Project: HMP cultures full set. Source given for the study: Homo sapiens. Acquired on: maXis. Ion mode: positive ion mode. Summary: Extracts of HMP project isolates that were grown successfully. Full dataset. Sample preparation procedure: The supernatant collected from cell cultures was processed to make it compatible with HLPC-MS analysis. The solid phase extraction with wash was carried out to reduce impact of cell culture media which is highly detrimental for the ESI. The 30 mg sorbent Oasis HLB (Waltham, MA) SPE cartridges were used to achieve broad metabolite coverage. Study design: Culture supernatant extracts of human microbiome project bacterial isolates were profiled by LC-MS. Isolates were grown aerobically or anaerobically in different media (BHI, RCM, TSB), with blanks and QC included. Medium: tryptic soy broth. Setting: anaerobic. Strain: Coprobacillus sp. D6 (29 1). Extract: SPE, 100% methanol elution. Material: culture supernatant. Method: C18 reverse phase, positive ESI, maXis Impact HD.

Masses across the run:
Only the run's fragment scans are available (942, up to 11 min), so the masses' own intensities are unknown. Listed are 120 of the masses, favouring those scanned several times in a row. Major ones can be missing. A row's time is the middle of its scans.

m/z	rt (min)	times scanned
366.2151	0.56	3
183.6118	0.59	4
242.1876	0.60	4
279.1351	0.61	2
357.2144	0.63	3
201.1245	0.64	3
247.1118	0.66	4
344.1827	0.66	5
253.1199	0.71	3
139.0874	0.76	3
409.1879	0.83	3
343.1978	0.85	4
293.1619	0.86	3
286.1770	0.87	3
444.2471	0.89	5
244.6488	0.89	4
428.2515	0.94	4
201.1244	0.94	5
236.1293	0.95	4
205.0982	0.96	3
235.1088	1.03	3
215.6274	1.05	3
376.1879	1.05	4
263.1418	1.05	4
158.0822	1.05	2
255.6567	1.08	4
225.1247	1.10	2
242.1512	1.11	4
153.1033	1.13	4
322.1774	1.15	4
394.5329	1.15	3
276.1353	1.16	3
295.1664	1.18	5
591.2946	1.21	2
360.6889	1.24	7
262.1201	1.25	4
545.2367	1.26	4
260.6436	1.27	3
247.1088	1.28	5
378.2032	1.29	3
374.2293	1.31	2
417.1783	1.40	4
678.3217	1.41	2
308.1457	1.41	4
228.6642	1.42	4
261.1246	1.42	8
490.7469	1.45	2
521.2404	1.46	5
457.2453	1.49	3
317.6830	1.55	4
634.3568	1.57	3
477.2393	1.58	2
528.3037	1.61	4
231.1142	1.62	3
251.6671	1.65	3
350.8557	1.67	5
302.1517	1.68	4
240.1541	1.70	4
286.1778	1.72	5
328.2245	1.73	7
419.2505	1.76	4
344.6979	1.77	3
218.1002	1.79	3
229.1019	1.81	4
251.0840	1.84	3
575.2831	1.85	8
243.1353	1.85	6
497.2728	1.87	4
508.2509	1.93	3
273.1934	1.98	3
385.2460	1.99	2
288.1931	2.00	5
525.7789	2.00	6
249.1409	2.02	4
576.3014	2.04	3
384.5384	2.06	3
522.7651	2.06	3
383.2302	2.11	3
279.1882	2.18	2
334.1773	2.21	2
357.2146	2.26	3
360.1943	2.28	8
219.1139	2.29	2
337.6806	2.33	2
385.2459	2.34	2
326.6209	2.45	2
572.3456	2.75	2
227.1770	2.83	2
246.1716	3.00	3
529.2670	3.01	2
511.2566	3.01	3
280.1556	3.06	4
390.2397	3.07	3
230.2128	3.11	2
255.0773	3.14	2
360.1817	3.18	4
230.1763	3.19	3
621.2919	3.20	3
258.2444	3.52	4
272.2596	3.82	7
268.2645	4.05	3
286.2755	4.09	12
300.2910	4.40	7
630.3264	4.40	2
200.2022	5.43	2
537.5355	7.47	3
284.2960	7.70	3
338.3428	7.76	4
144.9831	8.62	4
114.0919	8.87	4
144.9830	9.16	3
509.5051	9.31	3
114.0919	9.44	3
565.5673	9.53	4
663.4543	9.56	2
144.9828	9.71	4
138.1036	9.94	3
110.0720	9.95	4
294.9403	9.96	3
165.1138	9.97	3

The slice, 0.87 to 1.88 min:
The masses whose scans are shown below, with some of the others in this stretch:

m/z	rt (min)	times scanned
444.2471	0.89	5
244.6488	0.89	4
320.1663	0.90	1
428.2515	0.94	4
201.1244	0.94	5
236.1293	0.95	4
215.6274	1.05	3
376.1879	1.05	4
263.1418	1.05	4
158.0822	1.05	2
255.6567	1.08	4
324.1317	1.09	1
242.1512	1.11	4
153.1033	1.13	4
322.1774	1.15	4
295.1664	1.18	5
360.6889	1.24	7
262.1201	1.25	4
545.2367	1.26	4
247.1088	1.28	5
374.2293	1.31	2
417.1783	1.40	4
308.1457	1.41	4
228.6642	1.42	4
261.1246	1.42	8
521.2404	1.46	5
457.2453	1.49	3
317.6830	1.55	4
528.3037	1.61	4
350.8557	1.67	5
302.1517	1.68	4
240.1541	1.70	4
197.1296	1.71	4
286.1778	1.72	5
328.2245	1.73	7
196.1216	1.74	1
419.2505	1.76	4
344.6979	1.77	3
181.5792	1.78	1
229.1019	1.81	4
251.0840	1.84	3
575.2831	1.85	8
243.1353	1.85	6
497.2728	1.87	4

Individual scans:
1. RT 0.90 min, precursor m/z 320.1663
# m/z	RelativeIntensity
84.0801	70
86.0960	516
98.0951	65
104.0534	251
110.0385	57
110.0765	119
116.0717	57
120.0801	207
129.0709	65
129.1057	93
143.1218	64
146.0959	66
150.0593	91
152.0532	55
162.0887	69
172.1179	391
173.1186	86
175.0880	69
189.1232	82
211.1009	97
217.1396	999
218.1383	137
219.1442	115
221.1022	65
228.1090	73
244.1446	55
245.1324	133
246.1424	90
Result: Ion formula probably C13H26N3O4S+. This scan alone may not settle the call. Much of the strong signal is not assigned to this ion.

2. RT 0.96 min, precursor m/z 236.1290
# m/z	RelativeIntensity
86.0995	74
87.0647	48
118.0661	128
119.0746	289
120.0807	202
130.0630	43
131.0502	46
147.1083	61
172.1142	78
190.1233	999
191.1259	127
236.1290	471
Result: C13H18NO3+; most likely C13H17NO3 as [M+H]+. No structure assigned. Likely class: Carboxylic acids and derivatives.
Chance of each structure for C13H17NO3 [M+H]+: 0.19 CC(=O)C(C)NC(Cc1ccccc1)C(=O)O (in silico) | 0.81 none of these
Peaks: 118.0661: C8H8N+ | 119.0746: C8H9N+• | 120.0807: C8H10N+ | 131.0502: C9H7O+ | 190.1233: C12H16NO+ loss of CH2O2 | 236.1290: C13H18NO3+ precursor

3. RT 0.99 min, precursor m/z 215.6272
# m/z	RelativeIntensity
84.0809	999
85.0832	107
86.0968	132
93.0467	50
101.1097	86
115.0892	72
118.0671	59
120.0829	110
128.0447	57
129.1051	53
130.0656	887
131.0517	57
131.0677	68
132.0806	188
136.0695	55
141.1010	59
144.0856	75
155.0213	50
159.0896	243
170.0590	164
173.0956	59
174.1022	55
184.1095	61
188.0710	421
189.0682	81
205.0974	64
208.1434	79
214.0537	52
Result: No confident formula. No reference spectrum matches.

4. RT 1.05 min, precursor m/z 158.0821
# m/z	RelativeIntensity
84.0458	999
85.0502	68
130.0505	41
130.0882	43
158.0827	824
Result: Composition C7H12NO3+; not identified further. This scan alone may not settle the call.
Chance of each structure: 0.14 ethyl (2R)-5-hydroxy-3,4-dihydro-2H-pyrrole-2-carboxylate, CCOC(=O)C1CCC(=O)N1 as [M+H]+ | 0.08 4-amino-5-ethoxy-5-oxopentanoic acid, CCOC(=O)C(N)CCC(=O)O as [M+H-H2O]+ | 0.04 Poly(gamma-ethyl L-glutamate), CCOC(=O)CCC(N)C(=O)O as [M+H-H2O]+ | 0.74 none of these
Peaks: 84.0458: C4H6NO+ loss of C3H6O2 | 130.0505: C5H8NO3+ loss of C2H4 | 158.0827: C7H12NO3+ precursor

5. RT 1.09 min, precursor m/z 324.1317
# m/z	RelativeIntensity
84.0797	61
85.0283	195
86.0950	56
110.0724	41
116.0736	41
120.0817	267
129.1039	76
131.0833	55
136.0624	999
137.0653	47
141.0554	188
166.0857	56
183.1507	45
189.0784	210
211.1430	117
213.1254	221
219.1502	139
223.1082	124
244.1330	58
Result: C13H18N5O5+; most likely C13H17N5O5 as [M+H]+. No structure assigned. Likely class: Purine nucleosides.
Chance of each structure for C13H17N5O5 [M+H]+: 0.17 CCC(=O)OC1C(O)C(CO)OC1n1cnc2c(N)ncnc21 | 0.12 CCOC1OC2C(CO)OC(n3cnc4c(N)ncnc43)C2O1 | 0.71 none of these
Peaks: 85.0283: C4H5O2+ | 110.0724: C5H8N3+ | 120.0817: C8H10N+ | 129.1039: C6H13N2O+ | 131.0833: C5H11N2O2+ | 136.0624: C5H6N5+ | 141.0554: C7H9O3+ | 189.0784: C9H9N4O+ | 213.1254: C10H17N2O3+ | 219.1502: C11H17N5+• | 223.1082: C11H15N2O3+

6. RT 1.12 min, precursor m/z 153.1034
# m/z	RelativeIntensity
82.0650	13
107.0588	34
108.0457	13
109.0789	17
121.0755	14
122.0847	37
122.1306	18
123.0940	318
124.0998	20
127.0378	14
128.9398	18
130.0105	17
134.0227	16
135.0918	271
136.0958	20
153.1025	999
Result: Composition C8H13N2O+; not identified further. This scan alone may not settle the call.

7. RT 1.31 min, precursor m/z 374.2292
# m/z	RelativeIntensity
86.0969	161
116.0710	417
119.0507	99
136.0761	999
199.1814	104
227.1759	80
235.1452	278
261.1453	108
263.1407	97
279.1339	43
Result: C17H32N3O6+; most likely C17H31N3O6 as [M+H]+. No structure assigned.
Chance of each structure for C17H31N3O6 [M+H]+: 0.09 Leu-Leu-Glu, CC(C)CC(N)C(=O)NC(CC(C)C)C(=O)NC(CCC(=O)O)C(=O)O | 0.06 Leu-Ile-Glu, CCC(C)C(NC(=O)C(N)CC(C)C)C(=O)NC(CCC(=O)O)C(=O)O | 0.05 Ile-Leu-Glu, CCC(C)C(N)C(=O)NC(CC(C)C)C(=O)NC(CCC(=O)O)C(=O)O | 0.04 Ile-Ile-Glu, CCC(C)C(N)C(=O)NC(C(=O)NC(CCC(=O)O)C(=O)O)C(C)CC | 0.76 none of these
Peaks: 86.0969: C5H12N+ | 116.0710: C5H10NO2+ | 119.0507: C8H7O+ | 136.0761: C8H10NO+ | 199.1814: C11H23N2O+ | 227.1759: C12H23N2O2+ | 261.1453: C11H21N2O5+ | 263.1407: C14H19N2O3+ | 279.1339: C14H19N2O4+

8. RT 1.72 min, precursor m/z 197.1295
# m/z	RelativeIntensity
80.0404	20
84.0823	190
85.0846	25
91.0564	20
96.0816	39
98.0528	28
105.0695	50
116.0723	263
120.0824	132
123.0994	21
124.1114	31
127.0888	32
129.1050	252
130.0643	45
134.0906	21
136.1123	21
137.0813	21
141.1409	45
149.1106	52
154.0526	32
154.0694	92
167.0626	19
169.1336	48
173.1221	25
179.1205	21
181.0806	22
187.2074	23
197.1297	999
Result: C10H17N2O2+; most likely C10H16N2O2 as [M+H]+. No structure assigned. This scan alone may not settle the call.
Peaks: 84.0823: C5H10N+ | 96.0816: C6H10N+ | 105.0695: C8H9+ loss of C2H8N2O2 | 116.0723: C5H10NO2+ loss of C5H7N | 120.0824: C8H10N+ loss of C2H7NO2 | 124.1114: C8H14N+ loss of C2H3NO2 | 136.1123: C9H14N+ loss of CH3NO2 | 169.1336: C9H17N2O+ loss of CO | 197.1297: C10H17N2O2+ precursor

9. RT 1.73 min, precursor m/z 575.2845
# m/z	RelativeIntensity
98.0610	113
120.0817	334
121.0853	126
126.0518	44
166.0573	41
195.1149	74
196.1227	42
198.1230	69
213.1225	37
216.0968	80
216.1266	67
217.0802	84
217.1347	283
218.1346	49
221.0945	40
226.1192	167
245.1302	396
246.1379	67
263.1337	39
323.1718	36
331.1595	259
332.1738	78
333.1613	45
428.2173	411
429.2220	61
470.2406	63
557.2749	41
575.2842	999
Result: Likely NC(=O)CCC(NC(=O)C1CCCN1C(=O)C1CCCN1C(=O)C(N)Cc1ccccc1)C(=O)NC(CO)C(=O)O or a close isomer (C27H38N6O8, [M+H]+). Likely class: Polypeptides.
Peaks: 98.0610: C5H8NO+ | 120.0817: C8H10N+ | 195.1149: C10H15N2O2+ | 196.1227: C10H16N2O2+• | 216.0968: C6H12N6O3+• | 217.1347: C13H17N2O+ | 221.0945: C11H13N2O3+ | 226.1192: C10H16N3O3+ | 245.1302: C14H17N2O2+ | 246.1379: C14H18N2O2+• | 331.1595: C8H23N6O8+ | 470.2406: C24H32N5O5+ | 557.2749: C27H37N6O7+ loss of H2O | 575.2842: C27H39N6O8+ precursor

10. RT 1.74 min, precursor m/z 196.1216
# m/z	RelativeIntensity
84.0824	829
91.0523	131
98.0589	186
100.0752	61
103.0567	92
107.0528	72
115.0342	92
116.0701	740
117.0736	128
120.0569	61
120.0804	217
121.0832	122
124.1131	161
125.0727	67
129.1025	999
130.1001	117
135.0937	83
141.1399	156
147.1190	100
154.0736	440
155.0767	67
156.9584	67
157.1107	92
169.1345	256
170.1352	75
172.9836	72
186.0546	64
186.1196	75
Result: Fragments with one fitting formula: 125.0727 C6H9N2O+, 124.1131 C8H14N+. No confident formula. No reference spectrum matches.

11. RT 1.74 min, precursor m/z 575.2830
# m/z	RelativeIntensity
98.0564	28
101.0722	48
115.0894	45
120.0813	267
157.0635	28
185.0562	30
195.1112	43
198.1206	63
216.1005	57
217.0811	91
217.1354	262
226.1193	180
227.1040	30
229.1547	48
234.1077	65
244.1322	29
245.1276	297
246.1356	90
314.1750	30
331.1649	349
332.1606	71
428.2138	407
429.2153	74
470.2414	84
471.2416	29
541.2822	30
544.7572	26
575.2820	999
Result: Likely NC(=O)CCC(NC(=O)C1CCCN1C(=O)C1CCCN1C(=O)C(N)Cc1ccccc1)C(=O)NC(CO)C(=O)O or a close isomer (C27H38N6O8, [M+H]+). Likely class: Polypeptides.
Peaks: 101.0722: C4H9N2O+ | 120.0813: C8H10N+ | 185.0562: C7H9N2O4+ | 217.1354: C13H17N2O+ | 226.1193: C10H16N3O3+ | 229.1547: C11H21N2O3+ | 332.1606: C17H22N3O4+ | 428.2138: C18H30N5O7+ | 470.2414: C24H32N5O5+ | 575.2820: C27H39N6O8+ precursor

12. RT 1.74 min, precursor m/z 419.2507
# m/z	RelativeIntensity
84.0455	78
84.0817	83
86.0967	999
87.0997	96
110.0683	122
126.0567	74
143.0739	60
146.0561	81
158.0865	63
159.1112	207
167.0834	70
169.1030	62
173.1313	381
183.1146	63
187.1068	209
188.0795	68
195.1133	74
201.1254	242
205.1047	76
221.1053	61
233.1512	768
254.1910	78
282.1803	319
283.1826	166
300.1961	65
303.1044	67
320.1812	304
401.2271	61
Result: C18H35N4O7+; most likely C18H34N4O7 as [M+H]+. No structure assigned. Likely class: Polypeptides. This scan alone may not settle the call.
Peaks: 84.0455: C4H6NO+ | 84.0817: C5H10N+ | 86.0967: C5H12N+ | 126.0567: C6H8NO2+ | 146.0561: C4H8N3O3+ | 167.0834: C8H11N2O2+ | 169.1030: C13H13+ | 183.1146: C9H15N2O2+ | 195.1133: C10H15N2O2+ | 201.1254: C9H17N2O3+ | 221.1053: C10H13N4O2+ | 233.1512: C10H21N2O4+ | 320.1812: C13H26N3O6+ loss of C5H9NO

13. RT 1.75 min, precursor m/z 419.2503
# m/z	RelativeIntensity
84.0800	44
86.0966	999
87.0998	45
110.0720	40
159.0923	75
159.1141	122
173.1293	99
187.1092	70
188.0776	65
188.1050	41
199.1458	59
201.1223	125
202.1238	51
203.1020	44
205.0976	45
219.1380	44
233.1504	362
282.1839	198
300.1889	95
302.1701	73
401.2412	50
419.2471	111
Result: C18H35N4O7+; most likely C18H34N4O7 as [M+H]+. No structure assigned. Likely class: Polypeptides.
Chance of each structure for C18H34N4O7 [M+H]+: 0.08 CC(C)CC(NC(=O)C(CO)NC(=O)C(N)C(C)C)C(=O)NC(C(=O)O)C(C)O (in silico) | 0.04 CCC(C)C(NC(=O)C(CO)NC(=O)C(N)C(C)C)C(=O)NC(C(=O)O)C(C)O (in silico) | 0.88 none of these
Peaks: 84.0800: C5H10N+ | 86.0966: C5H12N+ | 110.0720: C5H8N3+ | 159.0923: C10H11N2+ | 159.1141: C7H15N2O2+ | 173.1293: C8H17N2O2+ | 187.1092: C8H15N2O3+ | 199.1458: C10H19N2O2+ | 203.1020: C8H15N2O4+ | 205.0976: C11H13N2O2+ | 219.1380: C14H19O2+ | 233.1504: C10H21N2O4+ | 302.1701: C13H24N3O5+ | 401.2412: C18H33N4O6+ loss of H2O | 419.2471: C18H35N4O7+ precursor

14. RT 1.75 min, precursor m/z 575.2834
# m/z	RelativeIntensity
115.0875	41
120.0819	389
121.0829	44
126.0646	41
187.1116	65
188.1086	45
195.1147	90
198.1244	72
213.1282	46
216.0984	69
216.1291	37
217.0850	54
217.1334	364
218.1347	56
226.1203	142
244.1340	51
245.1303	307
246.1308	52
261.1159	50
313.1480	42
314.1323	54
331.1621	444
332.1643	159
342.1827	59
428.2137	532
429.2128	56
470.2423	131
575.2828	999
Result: Likely NC(=O)CCC(NC(=O)C1CCCN1C(=O)C1CCCN1C(=O)C(N)Cc1ccccc1)C(=O)NC(CO)C(=O)O or a close isomer (C27H38N6O8, [M+H]+). Likely class: Polypeptides.
Peaks: 115.0875: C5H11N2O+ | 120.0819: C8H10N+ | 187.1116: C13H15O+ | 188.1086: C12H14NO+ | 195.1147: C10H15N2O2+ | 198.1244: C9H16N3O2+ | 213.1282: C15H17O+ | 216.0984: C8H14N3O4+ | 217.0850: C9H9N6O+ | 217.1334: C13H17N2O+ | 226.1203: C10H16N3O3+ | 244.1340: C15H18NO2+ | 245.1303: C14H17N2O2+ | 331.1621: C13H23N4O6+ | 342.1827: C19H24N3O3+ | 428.2137: C18H30N5O7+ | 470.2423: C24H32N5O5+

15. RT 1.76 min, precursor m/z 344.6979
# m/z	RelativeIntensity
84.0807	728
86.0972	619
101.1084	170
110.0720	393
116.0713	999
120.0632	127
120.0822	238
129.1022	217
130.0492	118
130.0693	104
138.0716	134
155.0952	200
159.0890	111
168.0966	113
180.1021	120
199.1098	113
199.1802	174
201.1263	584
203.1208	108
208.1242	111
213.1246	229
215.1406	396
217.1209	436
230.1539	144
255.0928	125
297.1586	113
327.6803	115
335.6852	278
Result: Fragments with one fitting formula: 120.0822 C8H10N+, 116.0713 C5H10NO2+, 101.1084 C5H13N2+, 86.0972 C5H12N+, 84.0807 C5H10N+. Often a marker: 120.0822 (phenylalanine immonium), 86.0972 (leucine or isoleucine immonium), 84.0807 (lysine or pipecolate immonium); isomers are possible. No confident formula. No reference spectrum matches.

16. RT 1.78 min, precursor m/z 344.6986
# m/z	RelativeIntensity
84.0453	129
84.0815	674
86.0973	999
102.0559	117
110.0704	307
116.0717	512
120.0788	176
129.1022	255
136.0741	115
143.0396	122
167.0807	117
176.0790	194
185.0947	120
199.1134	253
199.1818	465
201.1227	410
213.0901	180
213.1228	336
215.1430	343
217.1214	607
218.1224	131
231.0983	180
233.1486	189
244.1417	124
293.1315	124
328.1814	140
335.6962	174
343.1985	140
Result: Fragments with one fitting formula: 116.0717 C5H10NO2+, 102.0559 C4H8NO2+, 86.0973 C5H12N+, 84.0815 C5H10N+, 84.0453 C4H6NO+. Often a marker: 86.0973 (leucine or isoleucine immonium), 84.0815 (lysine or pipecolate immonium); isomers are possible. No confident formula. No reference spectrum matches.

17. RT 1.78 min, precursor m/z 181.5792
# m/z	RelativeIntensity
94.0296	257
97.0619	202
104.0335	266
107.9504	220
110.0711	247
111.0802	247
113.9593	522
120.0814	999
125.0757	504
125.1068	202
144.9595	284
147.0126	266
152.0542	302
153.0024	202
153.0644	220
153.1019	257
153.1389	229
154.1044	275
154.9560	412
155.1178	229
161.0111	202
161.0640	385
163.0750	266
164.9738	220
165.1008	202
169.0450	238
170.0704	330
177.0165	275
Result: No confident formula. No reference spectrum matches.

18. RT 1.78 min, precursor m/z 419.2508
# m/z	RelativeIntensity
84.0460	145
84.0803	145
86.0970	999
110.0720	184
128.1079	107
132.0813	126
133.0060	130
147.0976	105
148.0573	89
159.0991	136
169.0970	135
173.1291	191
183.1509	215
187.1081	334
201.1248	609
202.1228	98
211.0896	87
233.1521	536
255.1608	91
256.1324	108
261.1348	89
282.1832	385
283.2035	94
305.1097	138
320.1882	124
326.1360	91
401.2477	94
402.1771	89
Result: C18H35N4O7+; most likely C18H34N4O7 as [M+H]+. No structure assigned. Likely class: Polypeptides. This scan alone may not settle the call.
Peaks: 84.0803: C5H10N+ | 86.0970: C5H12N+ | 110.0720: C5H8N3+ | 128.1079: C7H14NO+ | 132.0813: C9H10N+ | 169.0970: C8H13N2O2+ | 173.1291: C8H17N2O2+ | 183.1509: C10H19N2O+ | 187.1081: C8H15N2O3+ | 201.1248: C9H17N2O3+ | 202.1228: C13H16NO+ | 233.1521: C10H21N2O4+ | 261.1348: C12H21O6+ | 282.1832: C14H24N3O3+ | 283.2035: C15H27N2O3+ | 305.1097: C10H17N4O7+

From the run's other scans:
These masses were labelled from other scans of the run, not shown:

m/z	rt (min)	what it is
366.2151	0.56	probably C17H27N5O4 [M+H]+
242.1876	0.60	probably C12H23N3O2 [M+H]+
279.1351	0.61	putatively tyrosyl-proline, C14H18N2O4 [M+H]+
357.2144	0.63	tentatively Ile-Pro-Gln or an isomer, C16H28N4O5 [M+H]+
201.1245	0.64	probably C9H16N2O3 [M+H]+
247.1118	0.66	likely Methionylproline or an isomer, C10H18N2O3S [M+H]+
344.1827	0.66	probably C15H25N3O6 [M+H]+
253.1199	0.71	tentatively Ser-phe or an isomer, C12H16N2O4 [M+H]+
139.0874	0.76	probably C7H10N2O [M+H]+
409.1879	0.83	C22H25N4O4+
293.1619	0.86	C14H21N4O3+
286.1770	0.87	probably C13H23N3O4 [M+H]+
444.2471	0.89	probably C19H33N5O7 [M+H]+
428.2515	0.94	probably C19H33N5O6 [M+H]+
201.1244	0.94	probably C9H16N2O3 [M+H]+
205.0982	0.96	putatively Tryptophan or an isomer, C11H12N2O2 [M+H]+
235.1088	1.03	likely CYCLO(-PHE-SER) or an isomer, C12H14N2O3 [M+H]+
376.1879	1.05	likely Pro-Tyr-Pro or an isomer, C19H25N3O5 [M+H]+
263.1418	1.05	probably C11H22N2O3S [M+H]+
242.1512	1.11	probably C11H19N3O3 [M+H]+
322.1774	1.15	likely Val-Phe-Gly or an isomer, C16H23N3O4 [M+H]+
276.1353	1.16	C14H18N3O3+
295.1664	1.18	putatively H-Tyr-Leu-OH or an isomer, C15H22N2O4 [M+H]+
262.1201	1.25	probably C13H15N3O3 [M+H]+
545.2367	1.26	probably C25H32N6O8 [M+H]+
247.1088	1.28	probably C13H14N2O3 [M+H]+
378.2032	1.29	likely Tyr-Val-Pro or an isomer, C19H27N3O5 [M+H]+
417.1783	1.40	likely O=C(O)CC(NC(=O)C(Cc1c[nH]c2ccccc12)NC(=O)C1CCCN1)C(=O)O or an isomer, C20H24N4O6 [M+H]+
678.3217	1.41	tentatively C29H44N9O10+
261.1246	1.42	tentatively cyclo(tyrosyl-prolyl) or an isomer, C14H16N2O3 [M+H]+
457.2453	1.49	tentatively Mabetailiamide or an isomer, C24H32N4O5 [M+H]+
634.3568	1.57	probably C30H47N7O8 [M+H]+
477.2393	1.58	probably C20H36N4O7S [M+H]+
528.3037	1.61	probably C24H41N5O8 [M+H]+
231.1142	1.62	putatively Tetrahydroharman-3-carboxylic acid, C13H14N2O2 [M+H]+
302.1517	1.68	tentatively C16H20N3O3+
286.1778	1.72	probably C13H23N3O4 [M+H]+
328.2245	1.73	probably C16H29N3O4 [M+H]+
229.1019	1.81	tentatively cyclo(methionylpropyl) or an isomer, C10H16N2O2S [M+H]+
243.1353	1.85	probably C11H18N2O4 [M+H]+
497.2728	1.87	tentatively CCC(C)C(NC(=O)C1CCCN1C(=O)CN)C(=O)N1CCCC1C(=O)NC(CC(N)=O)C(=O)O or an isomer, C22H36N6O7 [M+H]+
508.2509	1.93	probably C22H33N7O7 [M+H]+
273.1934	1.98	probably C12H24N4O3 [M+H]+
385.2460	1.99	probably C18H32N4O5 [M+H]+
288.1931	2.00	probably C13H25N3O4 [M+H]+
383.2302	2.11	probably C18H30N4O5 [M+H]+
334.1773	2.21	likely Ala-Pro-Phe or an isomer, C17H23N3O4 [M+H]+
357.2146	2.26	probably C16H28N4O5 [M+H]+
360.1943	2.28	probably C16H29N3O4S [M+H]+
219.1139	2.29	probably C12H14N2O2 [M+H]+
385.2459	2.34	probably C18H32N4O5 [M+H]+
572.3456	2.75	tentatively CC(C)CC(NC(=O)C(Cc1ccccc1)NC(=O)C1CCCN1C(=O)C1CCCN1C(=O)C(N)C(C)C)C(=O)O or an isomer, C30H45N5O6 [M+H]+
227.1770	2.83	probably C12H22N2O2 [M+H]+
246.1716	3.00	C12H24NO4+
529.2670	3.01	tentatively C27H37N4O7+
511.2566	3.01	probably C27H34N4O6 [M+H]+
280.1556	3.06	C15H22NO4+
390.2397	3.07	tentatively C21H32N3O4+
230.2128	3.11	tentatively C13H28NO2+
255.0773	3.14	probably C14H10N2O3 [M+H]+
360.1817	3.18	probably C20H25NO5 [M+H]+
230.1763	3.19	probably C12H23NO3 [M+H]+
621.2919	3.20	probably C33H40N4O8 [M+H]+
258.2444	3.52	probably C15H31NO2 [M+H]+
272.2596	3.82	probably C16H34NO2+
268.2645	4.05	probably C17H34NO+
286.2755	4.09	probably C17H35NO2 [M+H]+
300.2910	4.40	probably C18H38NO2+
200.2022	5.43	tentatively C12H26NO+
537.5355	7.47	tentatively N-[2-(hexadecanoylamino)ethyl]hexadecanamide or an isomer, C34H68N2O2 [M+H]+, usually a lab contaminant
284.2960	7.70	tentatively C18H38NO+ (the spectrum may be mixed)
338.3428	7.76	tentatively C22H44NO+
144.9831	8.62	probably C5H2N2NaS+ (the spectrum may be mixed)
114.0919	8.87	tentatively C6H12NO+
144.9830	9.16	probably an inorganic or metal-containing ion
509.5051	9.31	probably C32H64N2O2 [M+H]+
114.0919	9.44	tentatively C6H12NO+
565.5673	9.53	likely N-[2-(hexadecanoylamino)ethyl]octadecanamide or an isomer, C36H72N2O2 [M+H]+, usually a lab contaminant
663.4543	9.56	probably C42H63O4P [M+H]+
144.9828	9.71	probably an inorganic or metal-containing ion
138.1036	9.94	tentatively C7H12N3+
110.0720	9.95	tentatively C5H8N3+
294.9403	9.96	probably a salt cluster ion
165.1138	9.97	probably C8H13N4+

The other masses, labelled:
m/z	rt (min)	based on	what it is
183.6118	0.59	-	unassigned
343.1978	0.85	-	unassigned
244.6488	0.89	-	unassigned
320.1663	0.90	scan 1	tentatively C13H26N3O4S+ (the spectrum may be mixed)
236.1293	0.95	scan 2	probably C13H17NO3 [M+H]+
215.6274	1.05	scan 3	unassigned
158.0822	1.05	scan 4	probably C7H12NO3+
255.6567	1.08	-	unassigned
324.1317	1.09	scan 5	probably C13H17N5O5 [M+H]+
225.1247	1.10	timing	probably [M+H-NH3]+ of the molecule that gives 242.1512 (C11H19N3O3)
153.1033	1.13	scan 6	probably C8H13N2O+
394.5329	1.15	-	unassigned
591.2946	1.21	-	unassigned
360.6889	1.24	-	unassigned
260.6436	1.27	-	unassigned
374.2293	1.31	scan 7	probably C17H31N3O6 [M+H]+
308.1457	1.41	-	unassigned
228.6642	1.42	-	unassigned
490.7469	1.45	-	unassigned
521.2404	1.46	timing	probably [2M+H]+ of the molecule that gives 261.1246 (tentatively cyclo(tyrosyl-prolyl) or an isomer)
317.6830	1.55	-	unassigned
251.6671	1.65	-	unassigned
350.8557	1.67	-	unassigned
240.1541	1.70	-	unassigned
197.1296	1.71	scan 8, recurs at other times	probably C10H16N2O2 [M+H]+ (perhaps background, or a peak's tail)
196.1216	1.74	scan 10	unassigned
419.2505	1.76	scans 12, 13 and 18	probably C18H34N4O7 [M+H]+
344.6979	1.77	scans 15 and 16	unassigned
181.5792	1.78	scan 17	unassigned
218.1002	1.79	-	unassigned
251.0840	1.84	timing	probably [M+Na]+ of the molecule that gives 229.1019 (tentatively cyclo(methionylpropyl) or an isomer)
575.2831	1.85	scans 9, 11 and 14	likely NC(=O)CCC(NC(=O)C1CCCN1C(=O)C1CCCN1C(=O)C(N)Cc1ccccc1)C(=O)NC(CO)C(=O)O or an isomer, C27H38N6O8 [M+H]+
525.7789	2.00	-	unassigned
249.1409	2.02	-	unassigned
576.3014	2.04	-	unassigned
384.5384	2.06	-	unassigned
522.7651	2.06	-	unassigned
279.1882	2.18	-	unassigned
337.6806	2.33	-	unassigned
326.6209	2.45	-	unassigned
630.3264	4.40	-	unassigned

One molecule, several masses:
- At 1.11 min, 2 masses probably come from one molecule, C11H19N3O3: 242.1512 [M+H]+ and 225.1247 [M+H-NH3]+.
- At 1.42 min, 2 masses probably come from one molecule, tentatively cyclo(tyrosyl-prolyl) or an isomer (C14H16N2O3): 261.1246 [M+H]+ and 521.2404 [2M+H]+.
- At 1.81 min, 2 masses probably come from one molecule, tentatively cyclo(methionylpropyl) or an isomer (C10H16N2O2S): 229.1019 [M+H]+ and 251.0840 [M+Na]+.